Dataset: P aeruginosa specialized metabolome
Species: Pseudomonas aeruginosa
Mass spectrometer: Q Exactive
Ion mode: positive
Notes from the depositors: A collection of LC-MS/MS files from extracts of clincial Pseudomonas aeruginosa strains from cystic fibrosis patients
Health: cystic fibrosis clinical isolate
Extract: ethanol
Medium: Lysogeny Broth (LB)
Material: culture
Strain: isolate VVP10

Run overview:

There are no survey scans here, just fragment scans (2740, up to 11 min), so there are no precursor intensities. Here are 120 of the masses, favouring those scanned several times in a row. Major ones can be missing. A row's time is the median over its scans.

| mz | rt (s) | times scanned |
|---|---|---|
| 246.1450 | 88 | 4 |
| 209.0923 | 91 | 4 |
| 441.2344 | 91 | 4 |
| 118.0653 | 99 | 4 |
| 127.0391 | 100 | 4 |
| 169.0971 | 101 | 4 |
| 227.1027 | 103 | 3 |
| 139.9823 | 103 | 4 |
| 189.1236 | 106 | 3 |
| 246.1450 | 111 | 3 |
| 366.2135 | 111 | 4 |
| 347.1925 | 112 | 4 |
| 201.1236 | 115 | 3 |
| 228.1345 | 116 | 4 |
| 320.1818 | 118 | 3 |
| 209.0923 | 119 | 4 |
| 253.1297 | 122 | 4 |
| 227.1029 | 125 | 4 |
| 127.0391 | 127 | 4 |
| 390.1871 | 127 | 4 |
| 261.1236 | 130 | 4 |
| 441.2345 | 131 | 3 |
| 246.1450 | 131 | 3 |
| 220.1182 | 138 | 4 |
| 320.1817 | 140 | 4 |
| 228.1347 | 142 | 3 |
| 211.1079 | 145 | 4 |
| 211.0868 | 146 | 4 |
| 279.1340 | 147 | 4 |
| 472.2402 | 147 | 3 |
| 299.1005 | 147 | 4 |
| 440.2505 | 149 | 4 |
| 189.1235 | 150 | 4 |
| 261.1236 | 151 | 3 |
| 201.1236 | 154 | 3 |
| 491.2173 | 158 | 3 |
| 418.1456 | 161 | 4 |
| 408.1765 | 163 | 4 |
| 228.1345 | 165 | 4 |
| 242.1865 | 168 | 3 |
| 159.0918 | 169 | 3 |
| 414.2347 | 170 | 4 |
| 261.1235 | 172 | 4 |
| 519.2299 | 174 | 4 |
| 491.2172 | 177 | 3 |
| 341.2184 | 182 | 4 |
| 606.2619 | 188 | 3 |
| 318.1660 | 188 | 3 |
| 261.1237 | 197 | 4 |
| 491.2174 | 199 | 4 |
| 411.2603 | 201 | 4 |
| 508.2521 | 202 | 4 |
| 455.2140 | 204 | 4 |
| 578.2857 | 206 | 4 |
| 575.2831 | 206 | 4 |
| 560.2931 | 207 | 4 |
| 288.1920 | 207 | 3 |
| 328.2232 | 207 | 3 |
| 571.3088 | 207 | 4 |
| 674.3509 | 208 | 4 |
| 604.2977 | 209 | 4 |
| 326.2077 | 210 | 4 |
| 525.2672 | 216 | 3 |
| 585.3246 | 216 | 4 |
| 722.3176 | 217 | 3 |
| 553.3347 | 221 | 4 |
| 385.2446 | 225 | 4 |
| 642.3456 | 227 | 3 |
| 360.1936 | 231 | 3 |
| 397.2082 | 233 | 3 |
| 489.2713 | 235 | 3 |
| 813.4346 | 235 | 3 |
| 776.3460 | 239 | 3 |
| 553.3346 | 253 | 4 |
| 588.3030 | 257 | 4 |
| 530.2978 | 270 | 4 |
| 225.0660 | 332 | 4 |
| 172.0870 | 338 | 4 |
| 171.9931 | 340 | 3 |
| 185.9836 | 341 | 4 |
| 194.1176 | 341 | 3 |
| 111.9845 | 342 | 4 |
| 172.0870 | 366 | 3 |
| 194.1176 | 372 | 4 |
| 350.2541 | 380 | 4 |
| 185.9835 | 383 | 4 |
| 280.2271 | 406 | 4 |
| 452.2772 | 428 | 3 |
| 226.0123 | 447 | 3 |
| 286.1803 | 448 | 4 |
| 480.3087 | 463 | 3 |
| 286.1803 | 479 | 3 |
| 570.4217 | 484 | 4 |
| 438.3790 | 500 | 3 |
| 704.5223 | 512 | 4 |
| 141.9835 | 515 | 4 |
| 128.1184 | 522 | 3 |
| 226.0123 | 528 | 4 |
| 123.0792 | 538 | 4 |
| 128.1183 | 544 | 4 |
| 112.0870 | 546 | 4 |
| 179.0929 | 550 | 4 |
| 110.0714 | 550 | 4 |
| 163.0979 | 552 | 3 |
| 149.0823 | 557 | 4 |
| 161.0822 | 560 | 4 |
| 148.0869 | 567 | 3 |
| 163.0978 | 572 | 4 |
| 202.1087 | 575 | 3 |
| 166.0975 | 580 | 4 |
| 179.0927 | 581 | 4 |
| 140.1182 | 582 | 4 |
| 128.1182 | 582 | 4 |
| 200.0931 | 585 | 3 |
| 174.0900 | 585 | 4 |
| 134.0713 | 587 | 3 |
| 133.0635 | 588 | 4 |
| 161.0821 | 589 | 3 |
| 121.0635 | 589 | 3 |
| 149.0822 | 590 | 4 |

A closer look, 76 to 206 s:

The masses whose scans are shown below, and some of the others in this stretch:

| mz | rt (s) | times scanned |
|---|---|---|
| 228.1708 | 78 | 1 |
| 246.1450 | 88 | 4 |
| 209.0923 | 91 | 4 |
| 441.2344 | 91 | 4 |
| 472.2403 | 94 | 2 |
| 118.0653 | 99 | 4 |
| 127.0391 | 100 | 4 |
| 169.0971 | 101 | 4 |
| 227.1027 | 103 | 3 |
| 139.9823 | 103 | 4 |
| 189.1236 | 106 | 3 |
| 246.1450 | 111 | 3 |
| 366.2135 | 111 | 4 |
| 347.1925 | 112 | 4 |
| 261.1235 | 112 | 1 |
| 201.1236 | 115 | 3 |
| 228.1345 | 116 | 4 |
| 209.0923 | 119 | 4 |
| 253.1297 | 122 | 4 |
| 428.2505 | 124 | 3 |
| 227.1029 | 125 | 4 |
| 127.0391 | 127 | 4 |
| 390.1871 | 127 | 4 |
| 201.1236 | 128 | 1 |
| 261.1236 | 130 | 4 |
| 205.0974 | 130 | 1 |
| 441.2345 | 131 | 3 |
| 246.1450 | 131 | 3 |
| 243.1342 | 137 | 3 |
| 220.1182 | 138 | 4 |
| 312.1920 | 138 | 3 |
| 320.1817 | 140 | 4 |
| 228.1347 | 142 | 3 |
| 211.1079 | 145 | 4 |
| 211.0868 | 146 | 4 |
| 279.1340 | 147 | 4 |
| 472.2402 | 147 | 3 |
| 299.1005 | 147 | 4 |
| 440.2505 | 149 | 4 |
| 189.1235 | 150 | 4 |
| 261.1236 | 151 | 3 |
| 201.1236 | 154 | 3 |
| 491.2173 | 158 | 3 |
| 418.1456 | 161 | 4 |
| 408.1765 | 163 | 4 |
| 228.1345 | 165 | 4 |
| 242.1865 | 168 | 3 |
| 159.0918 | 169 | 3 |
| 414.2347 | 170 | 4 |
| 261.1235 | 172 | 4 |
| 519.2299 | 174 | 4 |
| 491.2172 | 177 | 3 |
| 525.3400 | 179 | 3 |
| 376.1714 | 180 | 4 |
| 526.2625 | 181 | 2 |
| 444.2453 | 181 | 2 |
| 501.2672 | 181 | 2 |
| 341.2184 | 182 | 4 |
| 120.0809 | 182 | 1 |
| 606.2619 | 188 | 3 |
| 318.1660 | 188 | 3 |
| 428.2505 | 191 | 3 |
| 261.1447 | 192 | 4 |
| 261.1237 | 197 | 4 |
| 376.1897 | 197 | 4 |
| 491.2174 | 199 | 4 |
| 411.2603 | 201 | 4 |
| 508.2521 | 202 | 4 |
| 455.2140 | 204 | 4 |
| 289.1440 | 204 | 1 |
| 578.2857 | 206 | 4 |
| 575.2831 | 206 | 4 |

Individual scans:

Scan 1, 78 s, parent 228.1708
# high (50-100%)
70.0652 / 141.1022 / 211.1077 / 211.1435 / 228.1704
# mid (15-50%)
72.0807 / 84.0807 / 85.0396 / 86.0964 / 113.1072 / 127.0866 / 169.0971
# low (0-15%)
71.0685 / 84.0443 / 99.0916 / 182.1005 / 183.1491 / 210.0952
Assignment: Precursor loses NH3 to 211.1435, CH3NO to 183.1491, C3H9N to 169.0971. Composition C11H22N3O2+; not identified further.

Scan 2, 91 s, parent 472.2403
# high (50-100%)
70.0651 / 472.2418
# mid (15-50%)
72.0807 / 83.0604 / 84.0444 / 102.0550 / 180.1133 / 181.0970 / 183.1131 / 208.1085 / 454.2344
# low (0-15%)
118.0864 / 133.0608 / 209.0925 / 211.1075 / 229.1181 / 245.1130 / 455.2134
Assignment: Likely formula C20H33N5O8 ([M+H]+, ion C20H34N5O8+).
Ranked candidates for C20H33N5O8 [M+H]+:
- CC(C)C(NC(=O)C(CCC(=O)O)NC(=O)C1CCCN1C(=O)C(N)CCC(N)=O)C(=O)O (in silico) 8%
- CC(C)C(NC(=O)C(CCC(=O)O)NC(=O)C(CCC(N)=O)NC(=O)C1CCCN1)C(=O)O (in silico) 3%
- not listed 89%

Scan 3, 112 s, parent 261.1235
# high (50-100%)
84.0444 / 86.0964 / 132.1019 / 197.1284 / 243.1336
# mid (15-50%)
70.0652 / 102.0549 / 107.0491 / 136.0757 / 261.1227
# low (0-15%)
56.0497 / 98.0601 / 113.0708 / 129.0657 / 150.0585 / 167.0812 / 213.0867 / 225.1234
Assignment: [M+H]+ of C14H16N2O3; probably cyclo(tyrosyl-prolyl), O=C1NC(Cc2ccc(O)cc2)C(=O)N2CCCC12 or a near isomer. Likely class: Carboxylic acids and derivatives.

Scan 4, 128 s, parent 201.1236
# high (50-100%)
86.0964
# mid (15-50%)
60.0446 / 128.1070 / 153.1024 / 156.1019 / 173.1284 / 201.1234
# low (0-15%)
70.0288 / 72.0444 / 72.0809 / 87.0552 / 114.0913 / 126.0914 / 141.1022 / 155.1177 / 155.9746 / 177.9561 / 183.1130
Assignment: Fragment formulas: 86.0964 C5H12N+, 60.0446 C2H6NO+. Composition C9H17N2O3+; not identified further. Likely class: Carboxylic acids and derivatives. May be an in-source fragment.

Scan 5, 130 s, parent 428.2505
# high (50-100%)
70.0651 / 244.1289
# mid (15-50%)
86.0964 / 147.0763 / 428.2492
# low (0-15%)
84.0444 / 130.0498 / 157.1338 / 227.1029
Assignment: Likely formula C19H33N5O6 ([M+H]+, ion C19H34N5O6+). Likely class: Polypeptides.
Ranked candidates for C19H33N5O6 [M+H]+:
- CCC(C)C(NC(=O)C(C)N)C(=O)N1CCCC1C(=O)NC(CCC(N)=O)C(=O)O (in silico) 10%
- CC(C)CC(NC(=O)C(C)N)C(=O)N1CCCC1C(=O)NC(CCC(N)=O)C(=O)O (in silico) 7%
- not listed 83%

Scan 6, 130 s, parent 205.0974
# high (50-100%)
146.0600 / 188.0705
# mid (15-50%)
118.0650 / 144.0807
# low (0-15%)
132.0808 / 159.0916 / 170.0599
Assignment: Losses: H3N (ammonia) to 188.0705, CH2O2 (formic acid (or H2O + CO)) to 159.0916. Marker ions: 159.0916 tryptophan immonium. [M+H]+ of Tryptophan (C11H12N2O2); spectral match. NC(Cc1c[nH]c2ccccc12)C(=O)O Alternative with the same formula: O=C(O)CNCc1c[nH]c2ccccc12. (Organoheterocyclic compounds / Indoles and derivatives)

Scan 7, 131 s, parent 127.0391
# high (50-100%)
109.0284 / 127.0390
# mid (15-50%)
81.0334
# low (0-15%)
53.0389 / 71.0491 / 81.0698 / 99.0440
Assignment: Composition C6H7O3+; not identified further. Likely class: Phenols.

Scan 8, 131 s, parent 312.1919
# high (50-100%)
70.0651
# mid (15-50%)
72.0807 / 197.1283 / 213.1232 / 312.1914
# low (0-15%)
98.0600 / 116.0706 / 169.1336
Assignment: Neutral formula C15H25N3O4 ([M+H]+); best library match Val-pro-pro, SMILES CC(C)C(N)C(=O)N1CCCC1C(=O)N1CCCC1C(=O)O. (Organic Polymers / Polypeptides)

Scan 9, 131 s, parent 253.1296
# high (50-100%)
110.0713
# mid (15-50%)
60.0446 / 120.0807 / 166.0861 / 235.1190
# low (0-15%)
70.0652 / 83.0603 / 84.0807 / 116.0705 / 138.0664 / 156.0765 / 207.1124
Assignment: Composition C11H17N4O3+; not identified further. Another ion of the same compound would help confirm this.

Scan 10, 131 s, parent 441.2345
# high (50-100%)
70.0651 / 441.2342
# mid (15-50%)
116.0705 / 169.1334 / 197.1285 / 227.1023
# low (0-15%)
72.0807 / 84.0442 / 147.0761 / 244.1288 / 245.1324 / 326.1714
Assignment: Peaks explained: 169.1334 C9H17N2O+, 70.0651 C4H8N+. Likely formula C20H32N4O7 ([M+H]+, ion C20H33N4O7+). Likely class: Polypeptides.
Ranked candidates for C20H32N4O7 [M+H]+:
- CC(C)C(NC(=O)C1CCCN1)C(=O)NC(CCC(=O)O)C(=O)N1CCCC1C(=O)O (in silico) 22%
- not listed 78%

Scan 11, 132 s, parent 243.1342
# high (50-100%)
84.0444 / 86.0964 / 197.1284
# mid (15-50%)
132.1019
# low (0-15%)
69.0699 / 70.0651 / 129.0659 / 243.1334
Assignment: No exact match. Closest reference: Pyroglutamylvaline, CC(C)C(NC(=O)C1CCC(=O)N1)C(=O)O ([M+H]+ 229.1183), shifted by +14.0157 (+CH2). (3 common, 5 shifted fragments) So [M+H]+ of C11H18N2O4. Most simply one more CH2 (methylated form or homolog), position undetermined. Treat the relationship as a lead only.

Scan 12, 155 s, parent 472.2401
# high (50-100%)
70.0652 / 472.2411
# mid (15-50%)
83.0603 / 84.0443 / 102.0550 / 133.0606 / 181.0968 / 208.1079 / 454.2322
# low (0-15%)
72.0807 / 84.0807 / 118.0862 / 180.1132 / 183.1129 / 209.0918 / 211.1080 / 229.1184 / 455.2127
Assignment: Precursor loses NH3 to 455.2127. Likely formula C20H33N5O8 ([M+H]+, ion C20H34N5O8+).
Ranked candidates for C20H33N5O8 [M+H]+:
- CC(C)C(NC(=O)C(CCC(=O)O)NC(=O)C1CCCN1C(=O)C(N)CCC(N)=O)C(=O)O (in silico) 8%
- CC(C)C(NC(=O)C(CCC(=O)O)NC(=O)C(CCC(N)=O)NC(=O)C1CCCN1)C(=O)O (in silico) 3%
- not listed 89%

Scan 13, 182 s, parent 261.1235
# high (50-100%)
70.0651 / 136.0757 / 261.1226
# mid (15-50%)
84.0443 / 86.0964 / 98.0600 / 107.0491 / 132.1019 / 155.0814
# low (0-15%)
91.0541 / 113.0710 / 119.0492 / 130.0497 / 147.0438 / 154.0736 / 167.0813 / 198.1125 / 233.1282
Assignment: Tentative: cyclo(tyrosyl-prolyl) (C14H16N2O3, [M+H]+), O=C1C(Cc2ccc(O)cc2)N=C(O)C2CCCN12, or a close isomer. Compound class: Carboxylic acids and derivatives.

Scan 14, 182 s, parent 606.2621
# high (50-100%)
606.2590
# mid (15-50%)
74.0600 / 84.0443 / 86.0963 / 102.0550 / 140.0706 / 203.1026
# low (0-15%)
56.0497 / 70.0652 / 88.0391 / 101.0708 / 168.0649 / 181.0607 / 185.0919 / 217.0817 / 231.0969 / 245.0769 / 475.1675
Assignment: Peaks explained: 102.0550 C4H8NO2+, 84.0443 C4H6NO+, 74.0600 C3H8NO+. Likely formula C24H39N5O13 ([M+H]+, ion C24H40N5O13+).

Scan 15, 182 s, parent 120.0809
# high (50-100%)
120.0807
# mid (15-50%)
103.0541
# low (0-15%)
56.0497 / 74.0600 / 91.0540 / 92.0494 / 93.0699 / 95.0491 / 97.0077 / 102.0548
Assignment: Composition C8H10N+; not identified further. May be an in-source fragment.

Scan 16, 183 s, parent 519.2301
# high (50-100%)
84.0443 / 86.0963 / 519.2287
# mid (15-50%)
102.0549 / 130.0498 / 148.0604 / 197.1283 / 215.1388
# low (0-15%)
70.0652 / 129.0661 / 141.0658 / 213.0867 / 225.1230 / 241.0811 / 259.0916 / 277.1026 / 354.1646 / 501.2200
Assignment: Likely formula C21H34N4O11 ([M+H]+, ion C21H35N4O11+). Likely class: Polypeptides.
Ranked candidates for C21H34N4O11 [M+H]+:
- CC(C)CC(NC(=O)C(N)CCC(=O)O)C(=O)NC(CCC(=O)O)C(=O)NC(CCC(=O)O)C(=O)O (in silico) 15%
- not listed 85%

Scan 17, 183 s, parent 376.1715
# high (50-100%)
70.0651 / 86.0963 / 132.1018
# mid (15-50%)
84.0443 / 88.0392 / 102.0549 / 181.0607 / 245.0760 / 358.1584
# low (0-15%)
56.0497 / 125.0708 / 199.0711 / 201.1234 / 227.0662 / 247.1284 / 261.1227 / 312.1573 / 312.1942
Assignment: Composition C15H26N3O8+; not identified further. Likely class: Polypeptides.

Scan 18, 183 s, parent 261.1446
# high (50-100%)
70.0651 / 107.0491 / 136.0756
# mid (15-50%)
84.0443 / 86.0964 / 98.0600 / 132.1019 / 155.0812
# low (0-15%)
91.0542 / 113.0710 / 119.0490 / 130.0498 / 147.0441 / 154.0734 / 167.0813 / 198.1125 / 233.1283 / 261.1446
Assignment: Assigned product ions: 136.0756 C8H10NO+, 107.0491 C7H7O+, 86.0964 C5H12N+, 70.0651 C4H8N+. Composition C11H21N2O5+; not identified further. Likely class: Carboxylic acids and derivatives. May be an in-source fragment.

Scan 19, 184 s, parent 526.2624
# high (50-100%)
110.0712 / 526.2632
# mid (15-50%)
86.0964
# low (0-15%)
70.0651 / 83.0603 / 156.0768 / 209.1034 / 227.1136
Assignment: Assigned ions: 110.0712 C5H8N3+, 86.0964 C5H12N+. Composition C22H36N7O8+; not identified further. Likely class: Polypeptides.

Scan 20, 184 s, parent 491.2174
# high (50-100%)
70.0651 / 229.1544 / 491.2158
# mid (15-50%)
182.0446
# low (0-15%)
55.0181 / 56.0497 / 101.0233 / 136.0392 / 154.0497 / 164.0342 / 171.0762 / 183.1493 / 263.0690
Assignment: Assigned ions: 229.1544 C11H21N2O3+, 182.0446 C8H8NO4+, 101.0233 C4H5O3+, 70.0651 C4H8N+. Likely formula C20H34N4O8S ([M+H]+, ion C20H35N4O8S+). Likely class: Polypeptides.

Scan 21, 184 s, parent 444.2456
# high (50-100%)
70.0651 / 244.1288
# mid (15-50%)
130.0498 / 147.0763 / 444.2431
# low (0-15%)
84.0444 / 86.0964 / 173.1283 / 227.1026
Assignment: Assigned ions: 244.1288 C10H18N3O4+, 147.0763 C5H11N2O3+, 70.0651 C4H8N+. Likely formula C19H33N5O7 ([M+H]+, ion C19H34N5O7+).

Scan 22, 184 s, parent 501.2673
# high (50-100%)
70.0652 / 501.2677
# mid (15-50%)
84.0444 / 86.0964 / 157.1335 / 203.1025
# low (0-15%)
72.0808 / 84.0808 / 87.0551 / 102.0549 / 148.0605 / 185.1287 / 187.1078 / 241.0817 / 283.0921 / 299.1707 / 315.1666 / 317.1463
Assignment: Fragment formulas: 203.1025 C8H15N2O4+, 157.1335 C8H17N2O+, 87.0551 C3H7N2O+, 86.0964 C5H12N+, 84.0444 C4H6NO+, 70.0652 C4H8N+. Likely formula C21H36N6O8 ([M+H]+, ion C21H37N6O8+). Likely class: Polypeptides.
Ranked candidates for C21H36N6O8 [M+H]+:
- CC(C)CC(NC(=O)C(C)N)C(=O)NC(CC(N)=O)C(=O)N1CCCC1C(=O)NC(CO)C(=O)O (in silico) 16%
- CC(C)CC(NC(=O)C(C)N)C(=O)NC(CC(N)=O)C(=O)NC(CO)C(=O)N1CCCC1C(=O)O 3%
- not listed 81%

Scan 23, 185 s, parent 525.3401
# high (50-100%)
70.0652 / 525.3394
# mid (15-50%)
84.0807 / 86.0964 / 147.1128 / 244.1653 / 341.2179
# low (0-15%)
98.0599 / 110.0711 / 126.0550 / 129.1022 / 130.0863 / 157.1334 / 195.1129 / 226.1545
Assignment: Assigned product ions: 341.2179 C16H29N4O4+, 244.1653 C11H22N3O3+, 86.0964 C5H12N+, 70.0652 C4H8N+. Likely formula C25H44N6O6 ([M+H]+, ion C25H45N6O6+). Likely class: Polypeptides.
Ranked candidates for C25H44N6O6 [M+H]+:
- CCC(C)C(NC(=O)C(C)N)C(=O)N1CCCC1C(=O)N1CCCC1C(=O)NC(CCCCN)C(=O)O (in silico) 15%
- CC(C)CC(NC(=O)C(C)N)C(=O)N1CCCC1C(=O)N1CCCC1C(=O)NC(CCCCN)C(=O)O (in silico) 9%
- not listed 76%

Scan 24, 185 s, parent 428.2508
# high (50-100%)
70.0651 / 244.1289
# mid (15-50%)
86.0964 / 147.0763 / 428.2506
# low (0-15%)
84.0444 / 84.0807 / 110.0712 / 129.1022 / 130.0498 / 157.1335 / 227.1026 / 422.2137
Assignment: Likely formula C19H33N5O6 ([M+H]+, ion C19H34N5O6+). Likely class: Polypeptides.
Ranked candidates for C19H33N5O6 [M+H]+:
- CCC(C)C(NC(=O)C(C)N)C(=O)N1CCCC1C(=O)NC(CCC(N)=O)C(=O)O (in silico) 10%
- CC(C)CC(NC(=O)C(C)N)C(=O)N1CCCC1C(=O)NC(CCC(N)=O)C(=O)O (in silico) 7%
- not listed 83%

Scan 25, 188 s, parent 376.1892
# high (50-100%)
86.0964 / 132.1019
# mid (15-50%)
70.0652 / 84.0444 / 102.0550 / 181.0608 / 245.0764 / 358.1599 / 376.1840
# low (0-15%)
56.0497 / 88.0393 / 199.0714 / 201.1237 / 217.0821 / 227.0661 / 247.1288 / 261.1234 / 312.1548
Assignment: Best ion formula, uncertain: C16H30N3O5S+. This scan alone may not settle the call.
Ranked candidates for C16H29N3O5S [M+H]+:
- CCC(C)C(NC(=O)C1CCCN1C(=O)C(N)CCS(C)=O)C(=O)O (in silico) 8%
- CC(C)CC(NC(=O)C1CCCN1C(=O)C(N)CCS(C)=O)C(=O)O (in silico) 4%
- not listed 88%

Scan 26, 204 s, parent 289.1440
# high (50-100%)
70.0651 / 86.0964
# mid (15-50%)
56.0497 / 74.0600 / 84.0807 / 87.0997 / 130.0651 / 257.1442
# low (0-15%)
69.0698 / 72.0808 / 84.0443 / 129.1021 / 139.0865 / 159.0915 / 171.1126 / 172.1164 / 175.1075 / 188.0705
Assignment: Fragments with one fitting formula: 130.0651 C9H8N+, 86.0964 C5H12N+, 74.0600 C3H8NO+, 70.0651 C4H8N+, 56.0497 C3H6N+. No confident formula. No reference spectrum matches.

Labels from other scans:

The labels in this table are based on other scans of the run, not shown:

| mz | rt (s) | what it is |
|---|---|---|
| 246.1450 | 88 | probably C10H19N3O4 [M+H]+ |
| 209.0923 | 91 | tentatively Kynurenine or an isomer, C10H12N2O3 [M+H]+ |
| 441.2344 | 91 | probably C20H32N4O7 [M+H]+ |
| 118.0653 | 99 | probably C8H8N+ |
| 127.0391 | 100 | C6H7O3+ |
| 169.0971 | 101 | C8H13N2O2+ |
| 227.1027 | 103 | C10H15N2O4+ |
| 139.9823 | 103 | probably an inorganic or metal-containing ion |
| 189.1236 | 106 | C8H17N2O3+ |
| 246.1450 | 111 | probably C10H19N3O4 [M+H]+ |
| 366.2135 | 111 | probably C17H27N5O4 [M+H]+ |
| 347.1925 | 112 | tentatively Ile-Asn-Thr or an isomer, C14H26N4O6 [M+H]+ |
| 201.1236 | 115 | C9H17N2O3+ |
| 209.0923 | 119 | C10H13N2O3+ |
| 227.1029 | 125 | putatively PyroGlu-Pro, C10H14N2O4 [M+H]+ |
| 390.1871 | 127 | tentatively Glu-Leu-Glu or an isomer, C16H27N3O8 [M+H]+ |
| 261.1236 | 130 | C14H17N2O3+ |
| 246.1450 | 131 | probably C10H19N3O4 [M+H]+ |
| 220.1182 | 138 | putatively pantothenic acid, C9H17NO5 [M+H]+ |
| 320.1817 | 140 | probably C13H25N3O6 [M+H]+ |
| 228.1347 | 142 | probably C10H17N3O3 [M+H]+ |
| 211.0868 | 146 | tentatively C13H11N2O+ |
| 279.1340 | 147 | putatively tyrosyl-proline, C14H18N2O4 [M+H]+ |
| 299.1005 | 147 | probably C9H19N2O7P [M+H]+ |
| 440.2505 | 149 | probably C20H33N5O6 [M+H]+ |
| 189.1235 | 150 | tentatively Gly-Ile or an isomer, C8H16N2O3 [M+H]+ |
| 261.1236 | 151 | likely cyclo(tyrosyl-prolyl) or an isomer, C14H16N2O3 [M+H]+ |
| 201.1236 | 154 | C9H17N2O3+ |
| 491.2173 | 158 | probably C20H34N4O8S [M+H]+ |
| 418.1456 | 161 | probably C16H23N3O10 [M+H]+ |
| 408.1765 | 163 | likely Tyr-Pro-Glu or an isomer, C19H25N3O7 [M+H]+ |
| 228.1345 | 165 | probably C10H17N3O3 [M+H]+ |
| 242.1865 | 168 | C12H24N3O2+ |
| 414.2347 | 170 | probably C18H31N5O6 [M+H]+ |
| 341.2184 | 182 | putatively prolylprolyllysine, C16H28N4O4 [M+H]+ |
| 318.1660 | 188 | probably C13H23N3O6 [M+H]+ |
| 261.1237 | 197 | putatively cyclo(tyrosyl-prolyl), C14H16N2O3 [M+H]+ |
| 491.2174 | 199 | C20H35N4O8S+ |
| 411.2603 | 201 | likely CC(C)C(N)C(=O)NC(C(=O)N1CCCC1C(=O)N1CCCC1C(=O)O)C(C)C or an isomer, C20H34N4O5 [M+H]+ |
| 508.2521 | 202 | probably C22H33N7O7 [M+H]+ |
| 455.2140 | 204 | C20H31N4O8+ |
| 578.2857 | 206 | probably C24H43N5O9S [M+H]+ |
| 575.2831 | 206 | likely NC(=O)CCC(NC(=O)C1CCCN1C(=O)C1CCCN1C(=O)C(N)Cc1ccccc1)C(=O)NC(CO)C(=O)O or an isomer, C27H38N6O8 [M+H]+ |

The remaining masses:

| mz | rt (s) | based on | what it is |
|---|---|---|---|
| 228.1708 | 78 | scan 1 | C11H22N3O2+ |
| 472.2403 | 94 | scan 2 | probably C20H33N5O8 [M+H]+ |
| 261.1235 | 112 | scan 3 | likely cyclo(tyrosyl-prolyl) or an isomer, C14H16N2O3 [M+H]+ |
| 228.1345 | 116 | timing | probably [M+H-H2O]+ of the molecule that gives 246.1450 (C10H19N3O4) |
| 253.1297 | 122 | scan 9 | probably C11H17N4O3+ |
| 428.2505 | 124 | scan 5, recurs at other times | probably C19H33N5O6 [M+H]+ (perhaps background, or a peak's tail) |
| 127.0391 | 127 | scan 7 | C6H7O3+ |
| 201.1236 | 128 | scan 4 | C9H17N2O3+ |
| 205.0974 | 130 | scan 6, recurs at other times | putatively Tryptophan or an isomer, C11H12N2O2 [M+H]+ (perhaps background, or a peak's tail) |
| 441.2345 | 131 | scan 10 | probably C20H32N4O7 [M+H]+ |
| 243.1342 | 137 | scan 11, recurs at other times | probably C11H18N2O4 [M+H]+ (perhaps background, or a peak's tail) |
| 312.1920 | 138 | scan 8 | putatively Val-pro-pro, C15H25N3O4 [M+H]+ |
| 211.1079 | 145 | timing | probably [M+H-NH3]+ of the molecule that gives 228.1347 (C10H17N3O3) |
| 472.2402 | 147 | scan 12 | probably C20H33N5O8 [M+H]+ |
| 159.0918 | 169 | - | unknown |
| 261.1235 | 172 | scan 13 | tentatively cyclo(tyrosyl-prolyl) or an isomer, C14H16N2O3 [M+H]+ |
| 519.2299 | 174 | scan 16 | probably C21H34N4O11 [M+H]+ |
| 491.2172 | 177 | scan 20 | probably C20H34N4O8S [M+H]+ |
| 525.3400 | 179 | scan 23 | probably C25H44N6O6 [M+H]+ |
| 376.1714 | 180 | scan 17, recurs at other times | C15H26N3O8+ (perhaps background, or a peak's tail) |
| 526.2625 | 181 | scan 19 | C22H36N7O8+ |
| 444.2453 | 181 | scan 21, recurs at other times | probably C19H33N5O7 [M+H]+ (perhaps background, or a peak's tail) |
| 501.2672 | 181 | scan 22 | probably C21H36N6O8 [M+H]+ |
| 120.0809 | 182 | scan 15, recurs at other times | C8H10N+ (perhaps background, or a peak's tail) |
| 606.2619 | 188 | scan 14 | probably C24H39N5O13 [M+H]+ |
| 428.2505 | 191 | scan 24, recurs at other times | probably C19H33N5O6 [M+H]+ (perhaps background, or a peak's tail) |
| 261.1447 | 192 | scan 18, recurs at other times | C11H21N2O5+ (perhaps background, or a peak's tail) |
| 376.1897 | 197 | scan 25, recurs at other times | tentatively C16H30N3O5S+ (perhaps background, or a peak's tail) |
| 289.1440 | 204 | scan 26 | unknown |

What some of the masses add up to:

- At 111 s, 2 masses probably come from one molecule, C10H19N3O4: 246.1450 [M+H]+ and 228.1345 [M+H-H2O]+.
- At 142 s, 2 masses probably come from one molecule, C10H17N3O3: 228.1347 [M+H]+ and 211.1079 [M+H-NH3]+.